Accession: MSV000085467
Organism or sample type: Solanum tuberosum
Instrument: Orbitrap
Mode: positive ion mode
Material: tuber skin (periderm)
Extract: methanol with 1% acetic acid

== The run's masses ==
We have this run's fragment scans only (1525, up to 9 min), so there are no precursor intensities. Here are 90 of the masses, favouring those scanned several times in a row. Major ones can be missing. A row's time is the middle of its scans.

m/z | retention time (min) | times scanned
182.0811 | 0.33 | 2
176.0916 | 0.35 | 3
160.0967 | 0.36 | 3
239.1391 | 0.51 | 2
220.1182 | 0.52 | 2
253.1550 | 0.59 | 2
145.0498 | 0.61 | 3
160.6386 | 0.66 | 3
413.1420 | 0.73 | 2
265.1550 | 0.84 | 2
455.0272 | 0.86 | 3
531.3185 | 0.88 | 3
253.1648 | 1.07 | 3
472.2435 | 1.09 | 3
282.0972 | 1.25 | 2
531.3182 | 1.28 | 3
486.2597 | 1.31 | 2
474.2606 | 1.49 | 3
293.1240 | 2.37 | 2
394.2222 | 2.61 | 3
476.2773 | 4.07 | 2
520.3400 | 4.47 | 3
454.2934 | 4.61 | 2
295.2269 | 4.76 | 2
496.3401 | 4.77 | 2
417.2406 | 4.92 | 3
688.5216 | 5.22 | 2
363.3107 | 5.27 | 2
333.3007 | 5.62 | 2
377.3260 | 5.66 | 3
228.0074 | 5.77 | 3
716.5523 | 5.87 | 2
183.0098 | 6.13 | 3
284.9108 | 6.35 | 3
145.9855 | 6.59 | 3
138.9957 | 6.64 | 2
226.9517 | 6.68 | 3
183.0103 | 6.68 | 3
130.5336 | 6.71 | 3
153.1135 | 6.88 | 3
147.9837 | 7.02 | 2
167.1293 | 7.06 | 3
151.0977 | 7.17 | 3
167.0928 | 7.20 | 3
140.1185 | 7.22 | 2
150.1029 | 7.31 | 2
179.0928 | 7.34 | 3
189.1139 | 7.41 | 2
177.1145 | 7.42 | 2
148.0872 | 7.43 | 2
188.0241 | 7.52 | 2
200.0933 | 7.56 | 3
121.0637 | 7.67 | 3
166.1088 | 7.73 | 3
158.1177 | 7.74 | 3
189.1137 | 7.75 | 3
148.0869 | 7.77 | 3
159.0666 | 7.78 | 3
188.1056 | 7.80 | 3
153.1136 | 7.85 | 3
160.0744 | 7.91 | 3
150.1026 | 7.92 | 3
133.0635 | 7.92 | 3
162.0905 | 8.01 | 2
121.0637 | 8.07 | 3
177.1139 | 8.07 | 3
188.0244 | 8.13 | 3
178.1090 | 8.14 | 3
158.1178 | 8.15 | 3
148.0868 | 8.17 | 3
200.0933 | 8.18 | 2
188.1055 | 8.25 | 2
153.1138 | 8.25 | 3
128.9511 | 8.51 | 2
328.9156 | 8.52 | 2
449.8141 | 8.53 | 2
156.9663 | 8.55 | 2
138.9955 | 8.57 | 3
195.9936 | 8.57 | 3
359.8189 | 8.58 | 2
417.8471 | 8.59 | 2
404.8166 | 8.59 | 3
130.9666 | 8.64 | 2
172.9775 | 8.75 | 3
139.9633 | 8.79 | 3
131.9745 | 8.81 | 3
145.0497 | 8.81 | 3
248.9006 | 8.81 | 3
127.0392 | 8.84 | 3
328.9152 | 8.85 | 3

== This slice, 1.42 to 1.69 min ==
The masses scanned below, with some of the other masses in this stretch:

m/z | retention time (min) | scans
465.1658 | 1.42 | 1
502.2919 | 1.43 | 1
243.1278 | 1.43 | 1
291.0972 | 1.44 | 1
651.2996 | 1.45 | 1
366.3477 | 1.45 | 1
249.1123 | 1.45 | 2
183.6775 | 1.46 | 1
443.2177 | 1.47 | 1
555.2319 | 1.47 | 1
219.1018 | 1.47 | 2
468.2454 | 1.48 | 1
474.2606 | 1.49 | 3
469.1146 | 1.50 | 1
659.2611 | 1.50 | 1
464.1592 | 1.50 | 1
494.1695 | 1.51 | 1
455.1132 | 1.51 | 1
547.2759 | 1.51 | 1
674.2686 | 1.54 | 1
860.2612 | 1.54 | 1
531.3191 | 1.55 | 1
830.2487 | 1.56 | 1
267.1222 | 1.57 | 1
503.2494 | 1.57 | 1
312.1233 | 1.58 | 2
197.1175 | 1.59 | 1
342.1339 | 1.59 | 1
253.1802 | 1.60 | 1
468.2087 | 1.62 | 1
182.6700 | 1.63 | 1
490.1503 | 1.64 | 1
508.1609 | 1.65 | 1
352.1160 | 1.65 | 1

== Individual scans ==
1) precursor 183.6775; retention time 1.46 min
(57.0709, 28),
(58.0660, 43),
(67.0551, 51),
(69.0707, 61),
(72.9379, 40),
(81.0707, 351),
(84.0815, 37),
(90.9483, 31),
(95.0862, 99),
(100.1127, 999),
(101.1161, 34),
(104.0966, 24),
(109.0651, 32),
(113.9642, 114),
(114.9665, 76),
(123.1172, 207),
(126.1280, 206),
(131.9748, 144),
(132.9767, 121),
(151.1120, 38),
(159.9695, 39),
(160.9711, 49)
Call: No annotation.

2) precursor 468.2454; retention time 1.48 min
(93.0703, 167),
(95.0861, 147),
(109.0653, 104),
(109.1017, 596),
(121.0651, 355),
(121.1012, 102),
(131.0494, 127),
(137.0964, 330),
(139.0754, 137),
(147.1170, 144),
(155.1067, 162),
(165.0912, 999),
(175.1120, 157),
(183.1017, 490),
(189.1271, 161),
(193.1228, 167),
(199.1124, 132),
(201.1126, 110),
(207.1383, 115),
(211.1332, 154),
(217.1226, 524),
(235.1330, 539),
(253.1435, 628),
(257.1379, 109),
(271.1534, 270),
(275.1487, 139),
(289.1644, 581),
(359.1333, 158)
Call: Ion C20H38NO11+, likely [M+NH4]+ of C20H34O11; structure open.
Ranked candidates for C20H34O11 [M+NH4]+:
CC(CC=CCC(C)C(CC(=O)O)OC1OC(CO)C(O)C(O)C1O)C(O)CC(=O)O (0.36)
other (0.64)
Fragment ions:
93.0703 C7H9+
95.0861 C7H11+
109.0653 C7H9O+
109.1017 C8H13+
121.0651 C8H9O+
121.1012 C9H13+
131.0494 C9H7O+
137.0964 C9H13O+
139.0754 C8H11O2+
147.1170 C11H15+
155.1067 C9H15O2+
165.0912 C10H13O2+
175.1120 C12H15O+
183.1017 C10H15O3+
189.1271 C13H17O+
193.1228 C12H17O2+
199.1124 C14H15O+
201.1126 C10H17O4+
207.1383 C13H19O2+
211.1332 C12H19O3+
217.1226 C14H17O2+
235.1330 C14H19O3+
253.1435 C14H21O4+
257.1379 C13H21O5+
271.1534 C14H23O5+ (loss of C6H15NO6)
275.1487 C13H23O6+ (loss of C7H15NO5)
289.1644 C14H25O6+ (loss of C6H13NO5)

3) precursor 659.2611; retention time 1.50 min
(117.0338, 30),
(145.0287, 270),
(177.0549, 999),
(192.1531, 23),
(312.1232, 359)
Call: Composition C36H39N2O10+; not identified further.
Fragment ions:
145.0287 C9H5O2+
177.0549 C10H9O3+
312.1232 C18H18NO4+

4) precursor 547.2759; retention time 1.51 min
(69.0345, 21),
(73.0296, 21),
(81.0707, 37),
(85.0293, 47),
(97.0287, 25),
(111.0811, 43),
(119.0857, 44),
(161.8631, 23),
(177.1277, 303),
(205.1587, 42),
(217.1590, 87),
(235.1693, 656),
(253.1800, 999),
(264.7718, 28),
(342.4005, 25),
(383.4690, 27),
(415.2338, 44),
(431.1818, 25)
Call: Ion C26H43O12+, likely [M+H]+ of C26H42O12; structure open.
Ranked candidates for C26H42O12 [M+H]+:
CC1=C2CC(C(C)(CO)OC3OC(COC4OCC(O)C(O)C4O)C(O)C(O)C3O)CCC2(C)CCC1=O (in silico) (0.12)
CC1=CC(=O)CC(C)C12CCC(C(C)(O)COC1OC(COC3OCC(O)C(O)C3O)C(O)C(O)C1O)C2 (in silico) (0.04)
other (0.84)
Fragment ions:
85.0293 C4H5O2+
111.0811 C7H11O+
119.0857 C9H11+
177.1277 C12H17O+
205.1587 C14H21O+
217.1590 C15H21O+
235.1693 C15H23O2+
253.1800 C15H25O3+
415.2338 C21H35O8+ (loss of C5H8O4)

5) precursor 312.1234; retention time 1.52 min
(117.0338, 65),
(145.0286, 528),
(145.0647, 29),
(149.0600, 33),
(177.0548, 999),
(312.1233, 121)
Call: Composition C18H18NO4+; not identified further.
Fragment ions:
117.0338 C8H5O+ (loss of C10H13NO3)
145.0286 C9H5O2+ (loss of C9H13NO2)
177.0548 C10H9O3+ (loss of C8H9NO)
312.1233 C18H18NO4+ (precursor)

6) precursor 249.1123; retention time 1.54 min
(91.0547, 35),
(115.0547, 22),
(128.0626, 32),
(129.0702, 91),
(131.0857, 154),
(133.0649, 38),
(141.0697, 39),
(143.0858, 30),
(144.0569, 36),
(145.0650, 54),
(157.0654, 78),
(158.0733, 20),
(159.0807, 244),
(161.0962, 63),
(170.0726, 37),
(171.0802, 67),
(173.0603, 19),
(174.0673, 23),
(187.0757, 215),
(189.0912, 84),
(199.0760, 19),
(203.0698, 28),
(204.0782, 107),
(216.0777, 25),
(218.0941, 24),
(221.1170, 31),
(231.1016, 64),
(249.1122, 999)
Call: Composition C14H17O4+; not identified further.
Fragment ions:
91.0547 C7H7+ (loss of C7H10O4)
115.0547 C9H7+ (loss of C5H10O4)
128.0626 C10H8+•
129.0702 C10H9+ (loss of C4H8O4)
131.0857 C10H11+ (loss of C4H6O4)
133.0649 C9H9O+ (loss of C5H8O3)
141.0697 C11H9+ (loss of C3H8O4)
143.0858 C11H11+ (loss of C3H6O4)
144.0569 C10H8O+•
145.0650 C10H9O+ (loss of C4H8O3)
157.0654 C11H9O+ (loss of C3H8O3)
159.0807 C11H11O+ (loss of C3H6O3)
161.0962 C11H13O+ (loss of C3H4O3)
170.0726 C12H10O+•
171.0802 C12H11O+ (loss of C2H6O3)
173.0603 C11H9O2+ (loss of C3H8O2)
187.0757 C12H11O2+ (loss of C2H6O2)
189.0912 C12H13O2+ (loss of C2H4O2)
199.0760 C13H11O2+
203.0698 C12H11O3+ (loss of C2H6O)
204.0782 C12H12O3+•
216.0777 C13H12O3+•
218.0941 C13H14O3+•
221.1170 C13H17O3+ (loss of CO)
231.1016 C14H15O3+ (loss of H2O)
249.1122 C14H17O4+ (precursor)

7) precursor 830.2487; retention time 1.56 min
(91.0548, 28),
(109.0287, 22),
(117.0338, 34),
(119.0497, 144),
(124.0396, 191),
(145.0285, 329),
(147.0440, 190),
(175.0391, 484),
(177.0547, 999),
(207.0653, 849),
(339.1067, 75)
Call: Tentative composition C39H44NO19+.
Fragment ions:
119.0497 C8H7O+
124.0396 C6H6NO2+
145.0285 C9H5O2+
147.0440 C9H7O2+
175.0391 C10H7O3+
177.0547 C10H9O3+
207.0653 C11H11O4+
339.1067 C16H19O8+

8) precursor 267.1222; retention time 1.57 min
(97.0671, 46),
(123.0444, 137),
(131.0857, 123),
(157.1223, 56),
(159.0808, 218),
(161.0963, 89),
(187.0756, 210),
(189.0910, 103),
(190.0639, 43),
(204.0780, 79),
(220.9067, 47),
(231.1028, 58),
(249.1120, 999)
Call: Ion C14H19O5+, likely [M+H]+ of C14H18O5; structure open.
Fragment ions:
123.0444 C7H7O2+ (loss of C7H12O3)
131.0857 C10H11+ (loss of C4H8O5)
159.0808 C11H11O+ (loss of C3H8O4)
161.0963 C11H13O+ (loss of C3H6O4)
187.0756 C12H11O2+
189.0910 C12H13O2+ (loss of C2H6O3)
231.1028 C14H15O3+ (loss of 2 H2O)
249.1120 C14H17O4+ (loss of H2O)

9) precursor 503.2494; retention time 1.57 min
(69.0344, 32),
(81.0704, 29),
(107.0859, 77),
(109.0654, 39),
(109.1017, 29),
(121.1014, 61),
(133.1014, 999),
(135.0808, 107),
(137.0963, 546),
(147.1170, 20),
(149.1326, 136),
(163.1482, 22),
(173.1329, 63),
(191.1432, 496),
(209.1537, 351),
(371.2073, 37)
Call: Ion C24H39O11+, likely [M+H]+ of C24H38O11; structure open. Class: Fatty Acyls.
Ranked candidates for C24H38O11 [M+H]+:
Eriojaposide A, CC1=CC(=O)CC(C)(C)C1C=CC(C)OC1OC(COC2OCC(O)C(O)C2O)C(O)C(O)C1O (0.27)
CC1=CC(=O)CC(C)(C)C1C=CC(C)OC1OC(COC2OC(CO)C(O)C2O)C(O)C(O)C1O (0.10)
3-Oxo-alpha-ionol 9-[apiosyl-(1->6)-glucoside], CC1=CC(=O)CC(C)(C)C1C=CC(C)OC1OC(COC2OCC(O)(CO)C2O)C(O)C(O)C1O (0.08)
other (0.55)
Fragment ions:
107.0859 C8H11+
121.1014 C9H13+
133.1014 C10H13+
135.0808 C9H11O+
137.0963 C9H13O+
149.1326 C11H17+
173.1329 C13H17+
191.1432 C13H19O+
209.1537 C13H21O2+

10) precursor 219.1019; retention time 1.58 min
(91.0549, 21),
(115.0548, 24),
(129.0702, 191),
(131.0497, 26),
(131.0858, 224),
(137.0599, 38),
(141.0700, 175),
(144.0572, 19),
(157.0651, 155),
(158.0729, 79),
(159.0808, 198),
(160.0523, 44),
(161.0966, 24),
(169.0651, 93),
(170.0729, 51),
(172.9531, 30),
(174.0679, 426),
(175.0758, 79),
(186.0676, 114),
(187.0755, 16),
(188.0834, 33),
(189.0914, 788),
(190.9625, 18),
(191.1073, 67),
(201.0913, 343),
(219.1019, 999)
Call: Composition C13H15O3+; not identified further.
Fragment ions:
129.0702 C10H9+ (loss of C3H6O3)
131.0858 C10H11+ (loss of C3H4O3)
137.0599 C8H9O2+ (loss of C5H6O)
141.0700 C11H9+ (loss of C2H6O3)
157.0651 C11H9O+ (loss of C2H6O2)
159.0808 C11H11O+ (loss of C2H4O2)
169.0651 C12H9O+
174.0679 C11H10O2+•
175.0758 C11H11O2+ (loss of C2H4O)
186.0676 C12H10O2+•
189.0914 C12H13O2+ (loss of CH2O)
191.1073 C12H15O2+ (loss of CO)
201.0913 C13H13O2+ (loss of H2O)
219.1019 C13H15O3+ (precursor)

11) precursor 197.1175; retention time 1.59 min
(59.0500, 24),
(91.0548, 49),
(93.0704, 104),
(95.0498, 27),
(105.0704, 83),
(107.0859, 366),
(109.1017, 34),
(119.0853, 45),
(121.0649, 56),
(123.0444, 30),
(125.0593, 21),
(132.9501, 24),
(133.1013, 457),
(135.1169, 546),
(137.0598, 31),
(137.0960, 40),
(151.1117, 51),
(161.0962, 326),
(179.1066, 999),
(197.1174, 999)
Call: C11H16O3, seen as [M+H]+. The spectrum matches Loliolide, CC1(C)CC(O)CC2(C)OC(=O)C=C12 (MSI level 2).
Fragment ions:
91.0548 C7H7+ (loss of C4H10O3)
93.0704 C7H9+ (loss of C4H8O3)
95.0498 C6H7O+ (loss of C5H10O2)
105.0704 C8H9+ (loss of C3H8O3)
107.0859 C8H11+ (loss of C3H6O3)
109.1017 C8H13+ (loss of C3H4O3)
119.0853 C9H11+ (loss of C2H6O3)
121.0649 C8H9O+ (loss of C3H8O2)
123.0444 C7H7O2+ (loss of C4H10O)
133.1013 C10H13+ (loss of CH2O2 + H2O)
135.1169 C10H15+ (loss of CH2O3)
137.0598 C8H9O2+ (loss of C3H8O)
137.0960 C9H13O+ (loss of C2H4O2)
151.1117 C10H15O+ (loss of CH2O2)
161.0962 C11H13O+ (loss of 2 H2O)
179.1066 C11H15O2+ (loss of H2O)
197.1174 C11H17O3+ (precursor)

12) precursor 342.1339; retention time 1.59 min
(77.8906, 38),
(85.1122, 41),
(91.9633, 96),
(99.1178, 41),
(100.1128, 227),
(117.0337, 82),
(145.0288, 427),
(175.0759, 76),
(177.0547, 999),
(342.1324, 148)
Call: Composition C19H20NO5+; not identified further.
Fragment ions:
117.0337 C8H5O+
145.0288 C9H5O2+ (loss of C10H15NO3)
175.0759 C11H11O2+ (loss of C8H9NO3)
177.0547 C10H9O3+ (loss of C9H11NO2)
342.1324 C19H20NO5+ (precursor)

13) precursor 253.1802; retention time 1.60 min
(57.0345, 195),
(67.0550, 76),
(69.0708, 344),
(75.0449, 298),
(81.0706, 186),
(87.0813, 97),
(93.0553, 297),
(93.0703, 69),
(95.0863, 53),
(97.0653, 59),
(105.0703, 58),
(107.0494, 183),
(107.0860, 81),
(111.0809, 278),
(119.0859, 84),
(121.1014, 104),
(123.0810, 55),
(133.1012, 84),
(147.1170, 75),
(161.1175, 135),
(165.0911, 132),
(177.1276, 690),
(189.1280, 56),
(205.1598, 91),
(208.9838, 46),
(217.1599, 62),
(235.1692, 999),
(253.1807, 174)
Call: Ion C15H25O3+, likely [M+H]+ of C15H24O3; structure open.
Fragment ions:
57.0345 C3H5O+ (loss of C12H20O2)
67.0550 C5H7+ (loss of C10H18O3)
69.0708 C5H9+ (loss of C10H16O3)
75.0449 C3H7O2+ (loss of C12H18O)
81.0706 C6H9+ (loss of C9H16O3)
87.0813 C5H11O+ (loss of C10H14O2)
93.0553 C3H9O3+ (loss of C12H16)
93.0703 C7H9+ (loss of C8H16O3)
95.0863 C7H11+ (loss of C8H14O3)
97.0653 C6H9O+ (loss of C9H16O2)
105.0703 C8H9+ (loss of C7H16O3)
107.0494 C7H7O+ (loss of C8H18O2)
107.0860 C8H11+ (loss of C7H14O3)
111.0809 C7H11O+ (loss of C8H14O2)
119.0859 C9H11+ (loss of C6H14O3)
121.1014 C9H13+ (loss of C6H12O3)
123.0810 C8H11O+ (loss of C7H14O2)
133.1012 C10H13+ (loss of C5H12O3)
147.1170 C11H15+ (loss of C4H10O3)
161.1175 C8H17O3+ (loss of C7H8)
165.0911 C10H13O2+ (loss of C5H12O)
177.1276 C12H17O+ (loss of C3H8O2)
189.1280 C13H17O+
205.1598 C14H21O+ (loss of CH4O2)
217.1599 C15H21O+ (loss of 2 H2O)
235.1692 C15H23O2+ (loss of H2O)
253.1807 C15H25O3+ (precursor)

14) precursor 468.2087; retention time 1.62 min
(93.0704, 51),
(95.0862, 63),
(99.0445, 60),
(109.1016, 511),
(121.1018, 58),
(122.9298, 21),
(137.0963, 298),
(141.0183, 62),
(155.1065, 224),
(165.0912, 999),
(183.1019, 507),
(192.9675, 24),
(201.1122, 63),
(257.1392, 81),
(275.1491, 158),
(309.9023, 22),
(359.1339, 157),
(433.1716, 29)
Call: Ion C19H34NO12+, likely [M+NH4]+ of C19H30O12; structure open.
Fragment ions:
93.0704 C7H9+
95.0862 C7H11+
99.0445 C5H7O2+
109.1016 C8H13+
121.1018 C9H13+
137.0963 C9H13O+
141.0183 C6H5O4+
155.1065 C9H15O2+
165.0912 C10H13O2+
183.1019 C10H15O3+
201.1122 C10H17O4+
257.1392 C13H21O5+
275.1491 C13H23O6+ (loss of C6H11NO6)
359.1339 C16H23O9+

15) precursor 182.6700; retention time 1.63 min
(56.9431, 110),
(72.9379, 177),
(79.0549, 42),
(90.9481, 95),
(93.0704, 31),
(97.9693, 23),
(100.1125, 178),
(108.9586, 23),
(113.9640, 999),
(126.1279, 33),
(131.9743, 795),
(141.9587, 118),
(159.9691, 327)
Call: Likely inorganic or metal-containing ion.

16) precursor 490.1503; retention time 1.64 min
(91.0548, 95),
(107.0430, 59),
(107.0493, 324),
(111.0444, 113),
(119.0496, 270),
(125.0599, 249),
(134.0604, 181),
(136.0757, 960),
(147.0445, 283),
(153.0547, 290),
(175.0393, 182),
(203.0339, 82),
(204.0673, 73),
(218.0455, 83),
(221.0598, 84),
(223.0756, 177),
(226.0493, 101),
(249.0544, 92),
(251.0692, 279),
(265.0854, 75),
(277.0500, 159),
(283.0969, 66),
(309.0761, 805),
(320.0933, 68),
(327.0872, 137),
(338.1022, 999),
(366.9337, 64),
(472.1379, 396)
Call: Composition C27H24NO8+; not identified further.
Fragment ions:
91.0548 C7H7+
107.0493 C7H7O+
111.0444 C6H7O2+
119.0496 C8H7O+
125.0599 C7H9O2+
134.0604 C8H8NO+
136.0757 C8H10NO+
147.0445 C9H7O2+
153.0547 C8H9O3+
175.0393 C10H7O3+
203.0339 C11H7O4+
218.0455 C11H8NO4+
221.0598 C15H9O2+
223.0756 C15H11O2+
226.0493 C13H8NO3+
249.0544 C16H9O3+
265.0854 C17H13O3+
277.0500 C17H9O4+
283.0969 C17H15O4+
309.0761 C18H13O5+ (loss of C9H11NO3)
320.0933 C19H14NO4+ (loss of C8H10O4)
327.0872 C18H15O6+ (loss of C9H9NO2)
338.1022 C19H16NO5+ (loss of C8H8O3)
472.1379 C27H22NO7+ (loss of H2O)

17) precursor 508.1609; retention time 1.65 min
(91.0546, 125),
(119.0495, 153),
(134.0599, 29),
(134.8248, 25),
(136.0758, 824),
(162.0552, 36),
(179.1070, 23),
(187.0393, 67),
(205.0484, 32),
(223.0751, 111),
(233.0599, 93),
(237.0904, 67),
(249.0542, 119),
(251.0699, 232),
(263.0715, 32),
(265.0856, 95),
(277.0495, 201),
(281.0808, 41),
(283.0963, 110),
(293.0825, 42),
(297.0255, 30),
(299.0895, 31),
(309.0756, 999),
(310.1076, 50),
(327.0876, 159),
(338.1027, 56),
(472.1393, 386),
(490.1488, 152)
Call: Ion C27H26NO9+, likely [M+H]+ of C27H25NO9; structure open.
Fragment ions:
91.0546 C7H7+
119.0495 C8H7O+
136.0758 C8H10NO+
187.0393 C11H7O3+
223.0751 C15H11O2+
233.0599 C16H9O2+
237.0904 C16H13O2+
249.0542 C16H9O3+
251.0699 C16H11O3+
265.0856 C17H13O3+
277.0495 C17H9O4+
281.0808 C17H13O4+
283.0963 C17H15O4+
293.0825 C18H13O4+
309.0756 C18H13O5+ (loss of C9H13NO4)
310.1076 C18H16NO4+ (loss of C9H10O5)
327.0876 C18H15O6+ (loss of C9H11NO3)
338.1027 C19H16NO5+ (loss of C8H10O4)
472.1393 C27H22NO7+ (loss of 2 H2O)
490.1488 C27H24NO8+ (loss of H2O)

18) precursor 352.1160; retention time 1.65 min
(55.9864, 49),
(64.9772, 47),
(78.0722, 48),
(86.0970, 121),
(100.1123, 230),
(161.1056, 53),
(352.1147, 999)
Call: Ion C18H19NNaO5+, likely [M+Na]+ of C18H19NO5; structure open. This ion alone may not settle the call.
Fragment ions:
86.0970 C5H12N+
100.1123 C6H14N+
352.1147 C18H19NNaO5+ (precursor)

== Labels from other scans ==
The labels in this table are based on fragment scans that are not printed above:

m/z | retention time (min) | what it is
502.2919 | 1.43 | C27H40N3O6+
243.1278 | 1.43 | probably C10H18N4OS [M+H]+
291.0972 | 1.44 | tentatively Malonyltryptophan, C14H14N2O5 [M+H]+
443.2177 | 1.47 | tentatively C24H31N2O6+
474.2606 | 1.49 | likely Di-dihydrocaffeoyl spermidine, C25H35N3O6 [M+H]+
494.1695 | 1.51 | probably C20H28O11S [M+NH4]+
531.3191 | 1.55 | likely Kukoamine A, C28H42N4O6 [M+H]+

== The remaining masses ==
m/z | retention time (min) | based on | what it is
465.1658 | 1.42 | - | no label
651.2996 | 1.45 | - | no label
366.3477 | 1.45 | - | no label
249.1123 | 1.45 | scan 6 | C14H17O4+
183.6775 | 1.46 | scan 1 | no label
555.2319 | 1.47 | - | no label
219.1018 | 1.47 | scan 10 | C13H15O3+
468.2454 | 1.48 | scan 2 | probably C20H34O11 [M+NH4]+
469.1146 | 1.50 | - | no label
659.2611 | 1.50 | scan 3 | C36H39N2O10+
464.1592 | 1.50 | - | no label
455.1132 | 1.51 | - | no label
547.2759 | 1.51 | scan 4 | probably C26H42O12 [M+H]+
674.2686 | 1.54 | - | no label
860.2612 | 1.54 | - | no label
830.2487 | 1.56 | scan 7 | tentatively C39H44NO19+
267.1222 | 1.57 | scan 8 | probably C14H18O5 [M+H]+
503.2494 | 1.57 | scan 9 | probably C24H38O11 [M+H]+
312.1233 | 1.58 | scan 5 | C18H18NO4+
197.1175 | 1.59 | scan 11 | putatively Loliolide, C11H16O3 [M+H]+
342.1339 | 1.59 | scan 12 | C19H20NO5+
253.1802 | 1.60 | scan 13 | probably C15H24O3 [M+H]+
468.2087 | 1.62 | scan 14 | probably C19H30O12 [M+NH4]+
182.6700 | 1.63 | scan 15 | probably an inorganic or metal-containing ion
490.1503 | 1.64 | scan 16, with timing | probably [M+H-H2O]+ of the molecule that gives 508.1609 (C27H25NO9)
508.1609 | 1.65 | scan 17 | probably C27H25NO9 [M+H]+
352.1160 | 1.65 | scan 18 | probably C18H19NO5 [M+Na]+

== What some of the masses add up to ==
- At 1.65 min, 2 masses probably come from one molecule, C27H25NO9: 508.1609 [M+H]+ and 490.1503 [M+H-H2O]+.